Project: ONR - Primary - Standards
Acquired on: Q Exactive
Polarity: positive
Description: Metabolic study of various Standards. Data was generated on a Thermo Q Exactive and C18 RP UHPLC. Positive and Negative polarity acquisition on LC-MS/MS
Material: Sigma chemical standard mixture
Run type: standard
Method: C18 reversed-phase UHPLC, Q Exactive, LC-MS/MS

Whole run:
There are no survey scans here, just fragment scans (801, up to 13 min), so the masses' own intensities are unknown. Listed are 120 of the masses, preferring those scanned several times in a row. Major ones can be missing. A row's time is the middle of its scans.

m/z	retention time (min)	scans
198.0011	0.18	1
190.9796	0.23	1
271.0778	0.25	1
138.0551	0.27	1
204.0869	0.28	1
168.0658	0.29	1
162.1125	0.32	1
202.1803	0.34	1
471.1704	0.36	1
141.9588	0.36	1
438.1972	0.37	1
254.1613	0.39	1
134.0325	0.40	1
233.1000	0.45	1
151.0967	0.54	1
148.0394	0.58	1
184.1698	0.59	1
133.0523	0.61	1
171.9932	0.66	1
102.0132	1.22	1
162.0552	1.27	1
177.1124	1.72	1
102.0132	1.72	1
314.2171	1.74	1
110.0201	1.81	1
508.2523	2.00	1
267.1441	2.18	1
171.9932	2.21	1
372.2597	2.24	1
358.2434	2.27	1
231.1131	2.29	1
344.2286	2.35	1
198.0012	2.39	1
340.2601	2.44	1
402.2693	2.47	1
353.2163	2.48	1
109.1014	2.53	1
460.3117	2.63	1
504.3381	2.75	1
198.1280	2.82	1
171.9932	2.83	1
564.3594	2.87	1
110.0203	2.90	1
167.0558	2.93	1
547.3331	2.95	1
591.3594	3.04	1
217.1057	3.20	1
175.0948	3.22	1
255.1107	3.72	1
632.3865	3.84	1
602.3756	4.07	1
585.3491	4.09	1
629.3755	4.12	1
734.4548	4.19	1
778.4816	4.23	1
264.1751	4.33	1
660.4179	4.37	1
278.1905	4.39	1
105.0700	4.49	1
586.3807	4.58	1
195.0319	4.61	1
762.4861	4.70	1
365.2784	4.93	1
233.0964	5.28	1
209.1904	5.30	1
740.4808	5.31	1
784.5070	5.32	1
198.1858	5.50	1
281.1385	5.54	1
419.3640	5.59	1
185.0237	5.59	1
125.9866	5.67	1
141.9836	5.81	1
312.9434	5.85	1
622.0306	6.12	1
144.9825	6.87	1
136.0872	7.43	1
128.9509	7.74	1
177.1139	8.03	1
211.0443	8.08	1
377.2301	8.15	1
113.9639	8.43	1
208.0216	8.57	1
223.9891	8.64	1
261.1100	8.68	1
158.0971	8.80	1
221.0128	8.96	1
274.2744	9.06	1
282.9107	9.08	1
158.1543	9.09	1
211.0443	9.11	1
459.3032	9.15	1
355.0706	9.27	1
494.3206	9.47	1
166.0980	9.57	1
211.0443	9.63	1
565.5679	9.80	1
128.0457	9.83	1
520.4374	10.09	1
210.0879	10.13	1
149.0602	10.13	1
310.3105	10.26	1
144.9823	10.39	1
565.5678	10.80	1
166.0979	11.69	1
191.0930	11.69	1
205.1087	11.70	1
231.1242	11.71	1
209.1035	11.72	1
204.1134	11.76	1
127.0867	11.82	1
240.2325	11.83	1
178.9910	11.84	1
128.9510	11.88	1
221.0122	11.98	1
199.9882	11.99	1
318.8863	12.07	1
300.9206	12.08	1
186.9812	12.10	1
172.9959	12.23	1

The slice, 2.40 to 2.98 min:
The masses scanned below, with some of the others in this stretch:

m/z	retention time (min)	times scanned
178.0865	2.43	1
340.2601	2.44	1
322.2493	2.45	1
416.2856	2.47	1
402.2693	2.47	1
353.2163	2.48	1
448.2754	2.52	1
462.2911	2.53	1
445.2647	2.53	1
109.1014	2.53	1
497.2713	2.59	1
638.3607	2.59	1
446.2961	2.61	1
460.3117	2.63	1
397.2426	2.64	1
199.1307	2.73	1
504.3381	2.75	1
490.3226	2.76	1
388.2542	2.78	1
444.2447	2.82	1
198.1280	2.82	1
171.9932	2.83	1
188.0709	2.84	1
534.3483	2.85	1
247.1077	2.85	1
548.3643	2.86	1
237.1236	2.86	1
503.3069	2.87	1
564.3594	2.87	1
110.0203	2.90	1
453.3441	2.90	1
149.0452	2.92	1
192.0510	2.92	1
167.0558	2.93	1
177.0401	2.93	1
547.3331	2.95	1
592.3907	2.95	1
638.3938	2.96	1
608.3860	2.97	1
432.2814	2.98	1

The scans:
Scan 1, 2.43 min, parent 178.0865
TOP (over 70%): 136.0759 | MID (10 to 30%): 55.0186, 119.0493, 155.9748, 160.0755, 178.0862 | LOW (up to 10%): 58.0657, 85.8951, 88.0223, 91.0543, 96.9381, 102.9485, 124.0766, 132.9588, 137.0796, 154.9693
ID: Composition C10H12NO2+; not identified further.
Peaks: 178.0862 precursor; 160.0755 C10H10NO+ (H2O lost); 136.0759 C8H10NO+ (C2H2O lost); 119.0493 C8H7O+ (C2H5NO lost); 55.0186 C3H3O+

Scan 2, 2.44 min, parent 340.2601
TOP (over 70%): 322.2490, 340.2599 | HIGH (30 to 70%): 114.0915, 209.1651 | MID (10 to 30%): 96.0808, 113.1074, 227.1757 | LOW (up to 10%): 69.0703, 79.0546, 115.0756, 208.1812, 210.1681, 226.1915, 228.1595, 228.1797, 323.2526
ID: [M+H]+ of C18H33N3O3, probably O=C1CCCCCNC(=O)CCCCCNC(=O)CCCCCN1. Class: Lactams.
Peaks: 340.2599 precursor; 322.2490 C18H32N3O2+ (H2O lost); 227.1757 C12H23N2O2+; 226.1915 C12H24N3O+; 209.1651 C12H21N2O+; 114.0915 C6H12NO+; 113.1074 C6H13N2+; 96.0808 C6H10N+; 69.0703 C5H9+
Possible structures for C18H33N3O3 [M+H]+ (probability): 0.75 O=C1CCCCCNC(=O)CCCCCNC(=O)CCCCCN1; 0.25 not listed

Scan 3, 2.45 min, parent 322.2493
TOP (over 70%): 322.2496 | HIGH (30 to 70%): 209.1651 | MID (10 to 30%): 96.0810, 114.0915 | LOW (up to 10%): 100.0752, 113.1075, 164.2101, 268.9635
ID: Elutes with scan 2, and together they fit one molecule, C18H33N3O3, as [M+H]+ there and [M+H-H2O]+ here. So this ion is probably C18H32N3O2+.
Peaks: 322.2496 precursor; 209.1651 C12H21N2O+; 114.0915 C6H12NO+; 113.1075 C6H13N2+; 100.0752 C5H10NO+; 96.0810 C6H10N+

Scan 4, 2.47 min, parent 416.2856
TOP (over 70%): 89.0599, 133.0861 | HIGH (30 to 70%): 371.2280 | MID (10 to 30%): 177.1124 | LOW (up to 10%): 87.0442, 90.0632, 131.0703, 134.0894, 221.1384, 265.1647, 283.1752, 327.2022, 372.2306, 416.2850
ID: Likely formula C18H38O9 ([M+NH4]+, ion C18H42NO9+). Class: Organooxygen compounds.
Peaks: 416.2850 precursor; 371.2280 C16H35O9+ (C2H7N lost); 177.1124 C8H17O4+; 133.0861 C6H13O3+; 89.0599 C4H9O2+
Possible structures for C18H38O9 [M+NH4]+ (probability): 0.41 3,6,9,12,15,18,21,24-octaoxahexacosan-1-ol, CCOCCOCCOCCOCCOCCOCCOCCOCCO; 0.59 not listed

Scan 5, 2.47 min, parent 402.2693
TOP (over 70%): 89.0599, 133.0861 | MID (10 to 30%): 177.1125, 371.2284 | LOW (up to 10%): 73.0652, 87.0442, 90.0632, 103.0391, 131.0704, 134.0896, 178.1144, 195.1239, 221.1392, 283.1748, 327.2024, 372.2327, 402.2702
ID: Likely formula C17H36O9 ([M+NH4]+, ion C17H40NO9+). Class: Organooxygen compounds.
Peaks: 402.2702 precursor; 371.2284 C16H35O9+ (CH5N lost); 177.1125 C8H17O4+; 133.0861 C6H13O3+; 103.0391 C4H7O3+; 89.0599 C4H9O2+
Possible structures for C17H36O9 [M+NH4]+ (probability): 0.23 COCCOCCOCCOCCOCCOCCOCCOCCO; 0.06 OCCOCCOCCOCCCOCCOCCOCCOCCO (in silico); 0.03 OCCOCCOCCCOCCOCCOCCOCCOCCO (in silico); 0.68 not listed

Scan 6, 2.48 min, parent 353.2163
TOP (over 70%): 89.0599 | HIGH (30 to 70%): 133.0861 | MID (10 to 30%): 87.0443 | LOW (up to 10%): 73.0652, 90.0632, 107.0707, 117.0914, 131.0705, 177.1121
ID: Composition C16H33O8+; not identified further.
Peaks: 177.1121 C8H17O4+; 133.0861 C6H13O3+; 89.0599 C4H9O2+; 87.0443 C4H7O2+
Possible structures (probability): 0.40 Octaethylene glycol, OCCOCCOCCOCCOCCOCCOCCOCCO as [M+H-H2O]+; 0.39 1,4,7,10,13,16,19,22-octaoxacyclotetracosane, C1COCCOCCOCCOCCOCCOCCOCCO1 as [M+H]+; 0.21 not listed

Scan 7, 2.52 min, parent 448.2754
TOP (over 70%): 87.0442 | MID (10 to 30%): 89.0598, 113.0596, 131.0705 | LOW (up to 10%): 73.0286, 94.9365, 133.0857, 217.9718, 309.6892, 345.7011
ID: Tentative composition C18H42NO11+.
Peaks: 133.0857 C6H13O3+; 131.0705 C6H11O3+; 113.0596 C6H9O2+; 89.0598 C4H9O2+; 87.0442 C4H7O2+; 73.0286 C3H5O2+

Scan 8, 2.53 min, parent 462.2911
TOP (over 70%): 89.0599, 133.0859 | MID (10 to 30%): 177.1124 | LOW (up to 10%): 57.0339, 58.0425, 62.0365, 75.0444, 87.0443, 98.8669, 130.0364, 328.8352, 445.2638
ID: Likely formula C19H40O11 ([M+NH4]+, ion C19H44NO11+). Class: Glycerolipids.
Peaks: 445.2638 C19H41O11+ (NH3 lost); 177.1124 C8H17O4+; 133.0859 C6H13O3+; 89.0599 C4H9O2+; 87.0443 C4H7O2+; 75.0444 C3H7O2+; 57.0339 C3H5O+
Possible structures for C19H40O11 [M+NH4]+ (probability): 0.06 OCCOCCOCCOCCOCC(O)COCCOCCOCCOCCO (in silico); 0.05 OCCOCCOCCOCCOCCOCC(O)COCCOCCOCCO (in silico); 0.89 not listed

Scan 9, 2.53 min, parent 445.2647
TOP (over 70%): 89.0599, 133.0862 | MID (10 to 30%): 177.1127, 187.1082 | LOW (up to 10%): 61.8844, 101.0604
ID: Appears at about the same time as scan 8, and together they fit one molecule, C19H40O11, as [M+NH4]+ there and [M+H]+ here. That would make the ion C19H41O11+.
Peaks: 177.1127 C8H17O4+; 133.0862 C6H13O3+; 101.0604 C5H9O2+; 89.0599 C4H9O2+

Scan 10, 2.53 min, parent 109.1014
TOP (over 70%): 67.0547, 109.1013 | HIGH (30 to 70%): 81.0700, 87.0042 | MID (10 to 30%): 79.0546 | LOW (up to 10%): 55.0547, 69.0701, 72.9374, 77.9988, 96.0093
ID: Composition C8H13+; not identified further. May be an in-source fragment.
Peaks: 109.1013 precursor; 81.0700 C6H9+ (C2H4 lost); 79.0546 C6H7+ (C2H6 lost); 69.0701 C5H9+ (C3H4 lost); 67.0547 C5H7+ (C3H6 lost); 55.0547 C4H7+ (C4H6 lost)

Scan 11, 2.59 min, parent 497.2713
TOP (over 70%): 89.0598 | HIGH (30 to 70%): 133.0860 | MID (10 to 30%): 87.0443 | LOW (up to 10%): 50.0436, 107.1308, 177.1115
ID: Fragments with one fitting formula: 133.0860 C6H13O3+, 89.0598 C4H9O2+, 87.0443 C4H7O2+. No formula scored well. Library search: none.

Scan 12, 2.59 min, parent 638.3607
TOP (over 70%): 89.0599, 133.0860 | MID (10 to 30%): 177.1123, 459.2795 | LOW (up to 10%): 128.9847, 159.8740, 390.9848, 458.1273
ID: Likely formula C26H52O16 ([M+NH4]+, ion C26H56NO16+). Class: Organooxygen compounds.
Peaks: 459.2795 C20H43O11+; 177.1123 C8H17O4+; 133.0860 C6H13O3+; 89.0599 C4H9O2+
Possible structures for C26H52O16 [M+NH4]+ (probability): 0.18 OCCOCCOCCOCCOCCOCCOCCOCCOCCOCCOC1OC(CO)C(O)C(O)C1O (in silico); 0.04 OCCOCCOCCOCCOCCOCCOCCOCCOCCOCCOCC1OC(O)C(O)C(O)C1O; 0.78 not listed

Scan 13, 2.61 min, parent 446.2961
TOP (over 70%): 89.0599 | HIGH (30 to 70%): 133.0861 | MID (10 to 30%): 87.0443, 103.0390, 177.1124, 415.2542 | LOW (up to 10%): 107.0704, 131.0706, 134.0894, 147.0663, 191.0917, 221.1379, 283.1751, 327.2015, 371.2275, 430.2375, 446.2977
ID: Likely formula C19H40O10 ([M+NH4]+, ion C19H44NO10+). Class: Organooxygen compounds.
Peaks: 446.2977 precursor; 415.2542 C18H39O10+ (CH5N lost); 177.1124 C8H17O4+; 133.0861 C6H13O3+; 103.0390 C4H7O3+; 89.0599 C4H9O2+; 87.0443 C4H7O2+
Possible structures for C19H40O10 [M+NH4]+ (probability): 0.46 nonaethylene glycol monomethyl ether, COCCOCCOCCOCCOCCOCCOCCOCCOCCO; 0.54 not listed

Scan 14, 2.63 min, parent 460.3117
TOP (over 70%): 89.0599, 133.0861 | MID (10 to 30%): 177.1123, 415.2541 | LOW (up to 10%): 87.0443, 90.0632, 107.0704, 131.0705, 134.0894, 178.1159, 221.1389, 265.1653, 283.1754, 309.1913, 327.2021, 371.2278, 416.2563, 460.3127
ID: Tentatively PEG-10EO, CCOCCOCCOCCOCCOCCOCCOCCOCCOCCO (C20H42O10, [M+NH4]+). Class: Organooxygen compounds.
Peaks: 460.3127 precursor; 415.2541 C18H39O10+ (C2H7N lost); 221.1389 C10H21O5+; 177.1123 C8H17O4+; 133.0861 C6H13O3+; 89.0599 C4H9O2+; 87.0443 C4H7O2+
Possible structures for C20H42O10 [M+NH4]+ (probability): 0.55 PEG-10EO, CCOCCOCCOCCOCCOCCOCCOCCOCCOCCO; 0.45 not listed

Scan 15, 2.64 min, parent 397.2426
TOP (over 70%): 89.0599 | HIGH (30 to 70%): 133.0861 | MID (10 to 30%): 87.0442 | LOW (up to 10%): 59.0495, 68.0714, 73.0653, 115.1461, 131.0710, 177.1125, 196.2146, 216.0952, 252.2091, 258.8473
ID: Tentative composition C18H37O9+.
Peaks: 133.0861 C6H13O3+; 89.0599 C4H9O2+; 87.0442 C4H7O2+
Possible structures (probability): 0.29 Nonaethylene glycol, OCCOCCOCCOCCOCCOCCOCCOCCOCCO as [M+H-H2O]+; 0.23 C=COCCOCCOCCOCCOCCOCCOCCOCCO as [M+H]+; 0.11 1,4,7,10,13,16,19,22,25-nonaoxacycloheptacosane, C1COCCOCCOCCOCCOCCOCCOCCOCCO1 as [M+H]+; 0.06 CCOCCOCCOCCOCCOCCOCCOCCC(=O)OC as [M+H]+; 0.31 not listed

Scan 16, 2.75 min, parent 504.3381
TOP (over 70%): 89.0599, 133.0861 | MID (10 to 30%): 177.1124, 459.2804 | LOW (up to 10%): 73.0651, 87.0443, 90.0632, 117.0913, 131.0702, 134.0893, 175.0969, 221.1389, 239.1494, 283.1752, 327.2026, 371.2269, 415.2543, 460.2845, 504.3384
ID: Tentatively CCOCCOCCOCCOCCOCCOCCOCCOCCOCCOCCO (C22H46O11, [M+NH4]+). Class: Organooxygen compounds.
Peaks: 504.3384 precursor; 459.2804 C20H43O11+ (C2H7N lost); 177.1124 C8H17O4+; 133.0861 C6H13O3+; 89.0599 C4H9O2+; 87.0443 C4H7O2+
Possible structures for C22H46O11 [M+NH4]+ (probability): 0.64 CCOCCOCCOCCOCCOCCOCCOCCOCCOCCOCCO; 0.03 OCCOCCOCCOCCOCCCCOCCOCCOCCOCCOCCO; 0.33 not listed

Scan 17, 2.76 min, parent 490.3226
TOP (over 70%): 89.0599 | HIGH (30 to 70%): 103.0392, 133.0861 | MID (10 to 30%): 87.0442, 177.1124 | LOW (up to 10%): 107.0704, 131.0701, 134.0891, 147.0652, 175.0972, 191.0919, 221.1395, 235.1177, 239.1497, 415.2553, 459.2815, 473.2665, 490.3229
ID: Tentatively COCCOCCOCCOCCOCCOCCOCCOCCOCCOCCO (C21H44O11, [M+NH4]+). Class: Organooxygen compounds.
Peaks: 490.3229 precursor; 459.2815 C20H43O11+ (CH5N lost); 177.1124 C8H17O4+; 133.0861 C6H13O3+; 103.0392 C4H7O3+; 89.0599 C4H9O2+; 87.0442 C4H7O2+
Possible structures for C21H44O11 [M+NH4]+ (probability): 0.52 COCCOCCOCCOCCOCCOCCOCCOCCOCCOCCO; 0.48 not listed

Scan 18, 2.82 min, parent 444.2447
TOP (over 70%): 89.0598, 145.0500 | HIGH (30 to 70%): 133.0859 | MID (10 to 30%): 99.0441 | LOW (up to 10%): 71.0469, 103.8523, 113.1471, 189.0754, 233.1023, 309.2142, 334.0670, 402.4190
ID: Likely formula C18H34O11 ([M+NH4]+, ion C18H38NO11+).
Peaks: 233.1023 C10H17O6+; 189.0754 C8H13O5+; 145.0500 C6H9O4+; 133.0859 C6H13O3+; 99.0441 C5H7O2+; 89.0598 C4H9O2+
Possible structures for C18H34O11 [M+NH4]+ (probability): 0.15 O=C(O)CCC(=O)OCCOCCOCCOCCOCCOCCOCCO (in silico); 0.85 not listed

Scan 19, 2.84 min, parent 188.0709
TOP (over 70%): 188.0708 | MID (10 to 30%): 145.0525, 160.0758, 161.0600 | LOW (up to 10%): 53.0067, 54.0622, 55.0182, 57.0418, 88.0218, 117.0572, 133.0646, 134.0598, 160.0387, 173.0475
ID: Composition C11H10NO2+; not identified further. May be an in-source fragment.
Peaks: 188.0708 precursor; 173.0475 C10H7NO2+•; 161.0600 C10H9O2+ (HCN lost); 160.0758 C10H10NO+ (CO lost); 160.0387 C9H6NO2+ (C2H4 lost); 145.0525 C9H7NO+•; 134.0598 C8H8NO+ (C3H2O lost); 133.0646 C9H9O+ (C2HNO lost); 117.0572 C8H7N+•; 55.0182 C3H3O+

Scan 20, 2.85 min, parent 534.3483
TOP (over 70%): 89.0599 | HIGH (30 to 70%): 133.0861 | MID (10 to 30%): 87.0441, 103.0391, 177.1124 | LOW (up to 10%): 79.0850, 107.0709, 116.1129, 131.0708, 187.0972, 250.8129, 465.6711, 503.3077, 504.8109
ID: Likely formula C23H48O12 ([M+NH4]+, ion C23H52NO12+). Class: Organooxygen compounds.
Peaks: 177.1124 C8H17O4+; 133.0861 C6H13O3+; 131.0708 C6H11O3+; 103.0391 C4H7O3+; 89.0599 C4H9O2+; 87.0441 C4H7O2+

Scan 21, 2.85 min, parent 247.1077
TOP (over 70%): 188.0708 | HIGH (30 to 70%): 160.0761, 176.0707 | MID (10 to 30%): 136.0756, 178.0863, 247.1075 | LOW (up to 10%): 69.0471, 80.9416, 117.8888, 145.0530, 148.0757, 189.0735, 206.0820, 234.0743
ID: Composition C13H15N2O3+; not identified further. Class: Organooxygen compounds.
Peaks: 247.1075 precursor; 206.0820 C11H12NO3+ (C2H3N lost); 188.0708 C11H10NO2+ (C2H5NO lost); 178.0863 C10H12NO2+ (C3H3NO lost); 176.0707 C10H10NO2+ (C3H5NO lost); 160.0761 C10H10NO+ (C3H5NO2 lost); 148.0757 C9H10NO+ (C4H5NO2 lost); 136.0756 C8H10NO+

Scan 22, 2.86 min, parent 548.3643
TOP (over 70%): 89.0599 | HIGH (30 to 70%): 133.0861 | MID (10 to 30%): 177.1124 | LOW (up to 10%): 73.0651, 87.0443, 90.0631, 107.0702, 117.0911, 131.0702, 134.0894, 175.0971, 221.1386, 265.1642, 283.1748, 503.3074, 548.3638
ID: Likely formula C24H50O12 ([M+NH4]+, ion C24H54NO12+). Class: Organooxygen compounds.
Peaks: 548.3638 precursor; 503.3074 C22H47O12+ (C2H7N lost); 177.1124 C8H17O4+; 133.0861 C6H13O3+; 89.0599 C4H9O2+; 87.0443 C4H7O2+
Possible structures for C24H50O12 [M+NH4]+ (probability): 0.13 CCOCCOCCOCCOCCOCCOCCOCCOCCOCCOCCOCCO (in silico); 0.87 not listed

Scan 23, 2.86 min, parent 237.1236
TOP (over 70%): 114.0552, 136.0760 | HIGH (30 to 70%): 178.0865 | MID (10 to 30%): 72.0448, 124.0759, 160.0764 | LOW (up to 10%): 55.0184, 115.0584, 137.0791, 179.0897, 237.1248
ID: Likely formula C12H16N2O3 ([M+H]+, ion C12H17N2O3+). Class: Organooxygen compounds.
Peaks: 237.1248 precursor; 178.0865 C10H12NO2+ (C2H5NO lost); 160.0764 C10H10NO+ (C2H7NO2 lost); 136.0760 C8H10NO+; 124.0759 C7H10NO+; 114.0552 C5H8NO2+; 72.0448 C3H6NO+; 55.0184 C3H3O+
Possible structures for C12H16N2O3 [M+H]+ (probability): 0.38 N1-Acetyl-5-methoxykynuramine, COc1ccc(N)c(C(=O)CCNC(C)=O)c1; 0.62 not listed

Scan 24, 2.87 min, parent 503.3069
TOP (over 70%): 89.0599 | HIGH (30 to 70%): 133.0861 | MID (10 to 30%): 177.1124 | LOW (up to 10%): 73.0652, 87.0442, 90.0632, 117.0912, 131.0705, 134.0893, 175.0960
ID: undecaethylene glycol, C22H46O12, [M+H]+, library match (level 2). SMILES OCCOCCOCCOCCOCCOCCOCCOCCOCCOCCOCCO Regioisomers cannot be ruled out by MS2. Compound class: Organic oxygen compounds > Organooxygen compounds.
Peaks: 177.1124 C8H17O4+ (*CCOCCOCCOCCO); 175.0960 C8H15O4+; 133.0861 C6H13O3+ (*CCOCCOCCO); 131.0705 C6H11O3+; 117.0912 C6H13O2+; 89.0599 C4H9O2+ (*CCOCCO); 87.0442 C4H7O2+

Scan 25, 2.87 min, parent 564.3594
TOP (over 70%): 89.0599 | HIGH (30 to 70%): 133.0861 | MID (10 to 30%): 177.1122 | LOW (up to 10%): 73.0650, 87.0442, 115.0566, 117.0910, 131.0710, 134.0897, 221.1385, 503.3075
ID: [M+NH4]+ of C24H50O13. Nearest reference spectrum dodecaethylene glycol, OCCOCCOCCOCCOCCOCCOCCOCCOCCOCCOCCOCCO; the fit is partial, so an isomer is as likely. Compound class: Organooxygen compounds.
Peaks: 503.3075 C22H47O12+ (C2H7NO lost); 221.1385 C10H21O5+; 177.1122 C8H17O4+; 133.0861 C6H13O3+; 131.0710 C6H11O3+; 117.0910 C6H13O2+; 89.0599 C4H9O2+; 87.0442 C4H7O2+; 73.0650 C4H9O+

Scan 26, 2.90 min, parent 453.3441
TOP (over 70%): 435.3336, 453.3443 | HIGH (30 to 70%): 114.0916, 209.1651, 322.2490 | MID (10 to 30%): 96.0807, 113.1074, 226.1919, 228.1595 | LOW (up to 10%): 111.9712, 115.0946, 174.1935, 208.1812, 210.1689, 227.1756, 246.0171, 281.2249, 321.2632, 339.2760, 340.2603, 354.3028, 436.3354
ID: Composition C24H45N4O4+; not identified further. Class: Lactams.
Peaks: 453.3443 precursor; 435.3336 C24H43N4O3+ (H2O lost); 322.2490 C18H32N3O2+; 228.1595 C12H22NO3+; 227.1756 C12H23N2O2+; 226.1919 C12H24N3O+; 209.1651 C12H21N2O+; 114.0916 C6H12NO+; 113.1074 C6H13N2+; 96.0807 C6H10N+

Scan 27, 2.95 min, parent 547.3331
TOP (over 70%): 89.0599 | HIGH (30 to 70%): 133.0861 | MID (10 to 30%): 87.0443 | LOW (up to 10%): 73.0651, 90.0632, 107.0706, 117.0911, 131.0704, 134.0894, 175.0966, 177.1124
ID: Elutes with scan 25, and together they fit one molecule, C24H50O13, as [M+NH4]+ there and [M+H]+ here. [M+H]+ of C24H50O13, probably dodecaethylene glycol, OCCOCCOCCOCCOCCOCCOCCOCCOCCOCCOCCOCCO. Class: Organooxygen compounds.
Peaks: 177.1124 C8H17O4+ (*CCOCCOCCOCCO); 133.0861 C6H13O3+ (*CCOCCOCCO); 89.0599 C4H9O2+ (*CCOCCO); 87.0443 C4H7O2+
Possible structures for C24H50O13 [M+H]+ (probability): 0.84 dodecaethylene glycol, OCCOCCOCCOCCOCCOCCOCCOCCOCCOCCOCCOCCO; 0.16 not listed

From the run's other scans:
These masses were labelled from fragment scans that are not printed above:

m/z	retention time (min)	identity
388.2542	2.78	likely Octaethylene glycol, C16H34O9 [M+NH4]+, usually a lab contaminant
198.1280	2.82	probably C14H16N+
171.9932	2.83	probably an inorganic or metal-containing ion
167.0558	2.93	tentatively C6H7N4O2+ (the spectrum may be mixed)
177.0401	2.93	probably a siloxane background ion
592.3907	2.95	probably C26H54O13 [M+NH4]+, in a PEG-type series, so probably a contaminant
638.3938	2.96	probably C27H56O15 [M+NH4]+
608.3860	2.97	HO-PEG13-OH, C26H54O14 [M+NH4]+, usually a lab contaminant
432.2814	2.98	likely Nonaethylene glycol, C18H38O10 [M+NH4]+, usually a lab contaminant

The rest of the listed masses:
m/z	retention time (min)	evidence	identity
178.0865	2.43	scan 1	C10H12NO2+
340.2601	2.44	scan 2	likely O=C1CCCCCNC(=O)CCCCCNC(=O)CCCCCN1, C18H33N3O3 [M+H]+, usually a lab contaminant
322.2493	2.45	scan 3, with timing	probably [M+H-H2O]+ of the molecule that gives 340.2601 (likely O=C1CCCCCNC(=O)CCCCCNC(=O)CCCCCN1), usually a lab contaminant
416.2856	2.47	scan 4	probably C18H38O9 [M+NH4]+, in a PEG-type series, so probably a contaminant
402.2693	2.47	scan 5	probably C17H36O9 [M+NH4]+, in a PEG-type series, so probably a contaminant
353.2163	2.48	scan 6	C16H33O8+
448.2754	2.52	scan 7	tentatively C18H42NO11+
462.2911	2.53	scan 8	probably C19H40O11 [M+NH4]+
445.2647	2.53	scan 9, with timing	probably [M+H]+ of the molecule that gives 462.2911 (C19H40O11)
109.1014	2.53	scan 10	C8H13+
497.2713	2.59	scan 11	unknown
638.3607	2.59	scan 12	probably C26H52O16 [M+NH4]+
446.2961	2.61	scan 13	probably C19H40O10 [M+NH4]+, in a PEG-type series, so probably a contaminant
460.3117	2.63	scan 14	tentatively PEG-10EO, C20H42O10 [M+NH4]+, usually a lab contaminant
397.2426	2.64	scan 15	tentatively C18H37O9+
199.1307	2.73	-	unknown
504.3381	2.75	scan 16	tentatively CCOCCOCCOCCOCCOCCOCCOCCOCCOCCOCCO, C22H46O11 [M+NH4]+, usually a lab contaminant
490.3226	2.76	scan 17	tentatively COCCOCCOCCOCCOCCOCCOCCOCCOCCOCCO, C21H44O11 [M+NH4]+, usually a lab contaminant
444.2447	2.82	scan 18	probably C18H34O11 [M+NH4]+
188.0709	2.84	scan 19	C11H10NO2+
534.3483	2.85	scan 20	probably C23H48O12 [M+NH4]+, in a PEG-type series, so probably a contaminant
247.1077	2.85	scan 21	C13H15N2O3+
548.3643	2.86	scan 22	probably C24H50O12 [M+NH4]+, in a PEG-type series, so probably a contaminant
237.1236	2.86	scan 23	probably C12H16N2O3 [M+H]+
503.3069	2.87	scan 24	putatively undecaethylene glycol, C22H46O12 [M+H]+, usually a lab contaminant
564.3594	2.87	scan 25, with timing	probably [M+NH4]+ of the molecule that gives 547.3331 (likely dodecaethylene glycol), usually a lab contaminant
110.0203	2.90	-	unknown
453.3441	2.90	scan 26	C24H45N4O4+
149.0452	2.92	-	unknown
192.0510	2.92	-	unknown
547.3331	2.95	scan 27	likely dodecaethylene glycol, C24H50O13 [M+H]+, usually a lab contaminant

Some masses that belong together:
- At 2.44 min, 2 masses probably come from one molecule, likely O=C1CCCCCNC(=O)CCCCCNC(=O)CCCCCN1 (C18H33N3O3), usually a lab contaminant: 340.2601 [M+H]+ and 322.2493 [M+H-H2O]+.
- At 2.53 min, 2 masses probably come from one molecule, C19H40O11: 462.2911 [M+NH4]+ and 445.2647 [M+H]+.
- At 2.95 min, 2 masses probably come from one molecule, likely dodecaethylene glycol (C24H50O13), usually a lab contaminant: 547.3331 [M+H]+ and 564.3594 [M+NH4]+.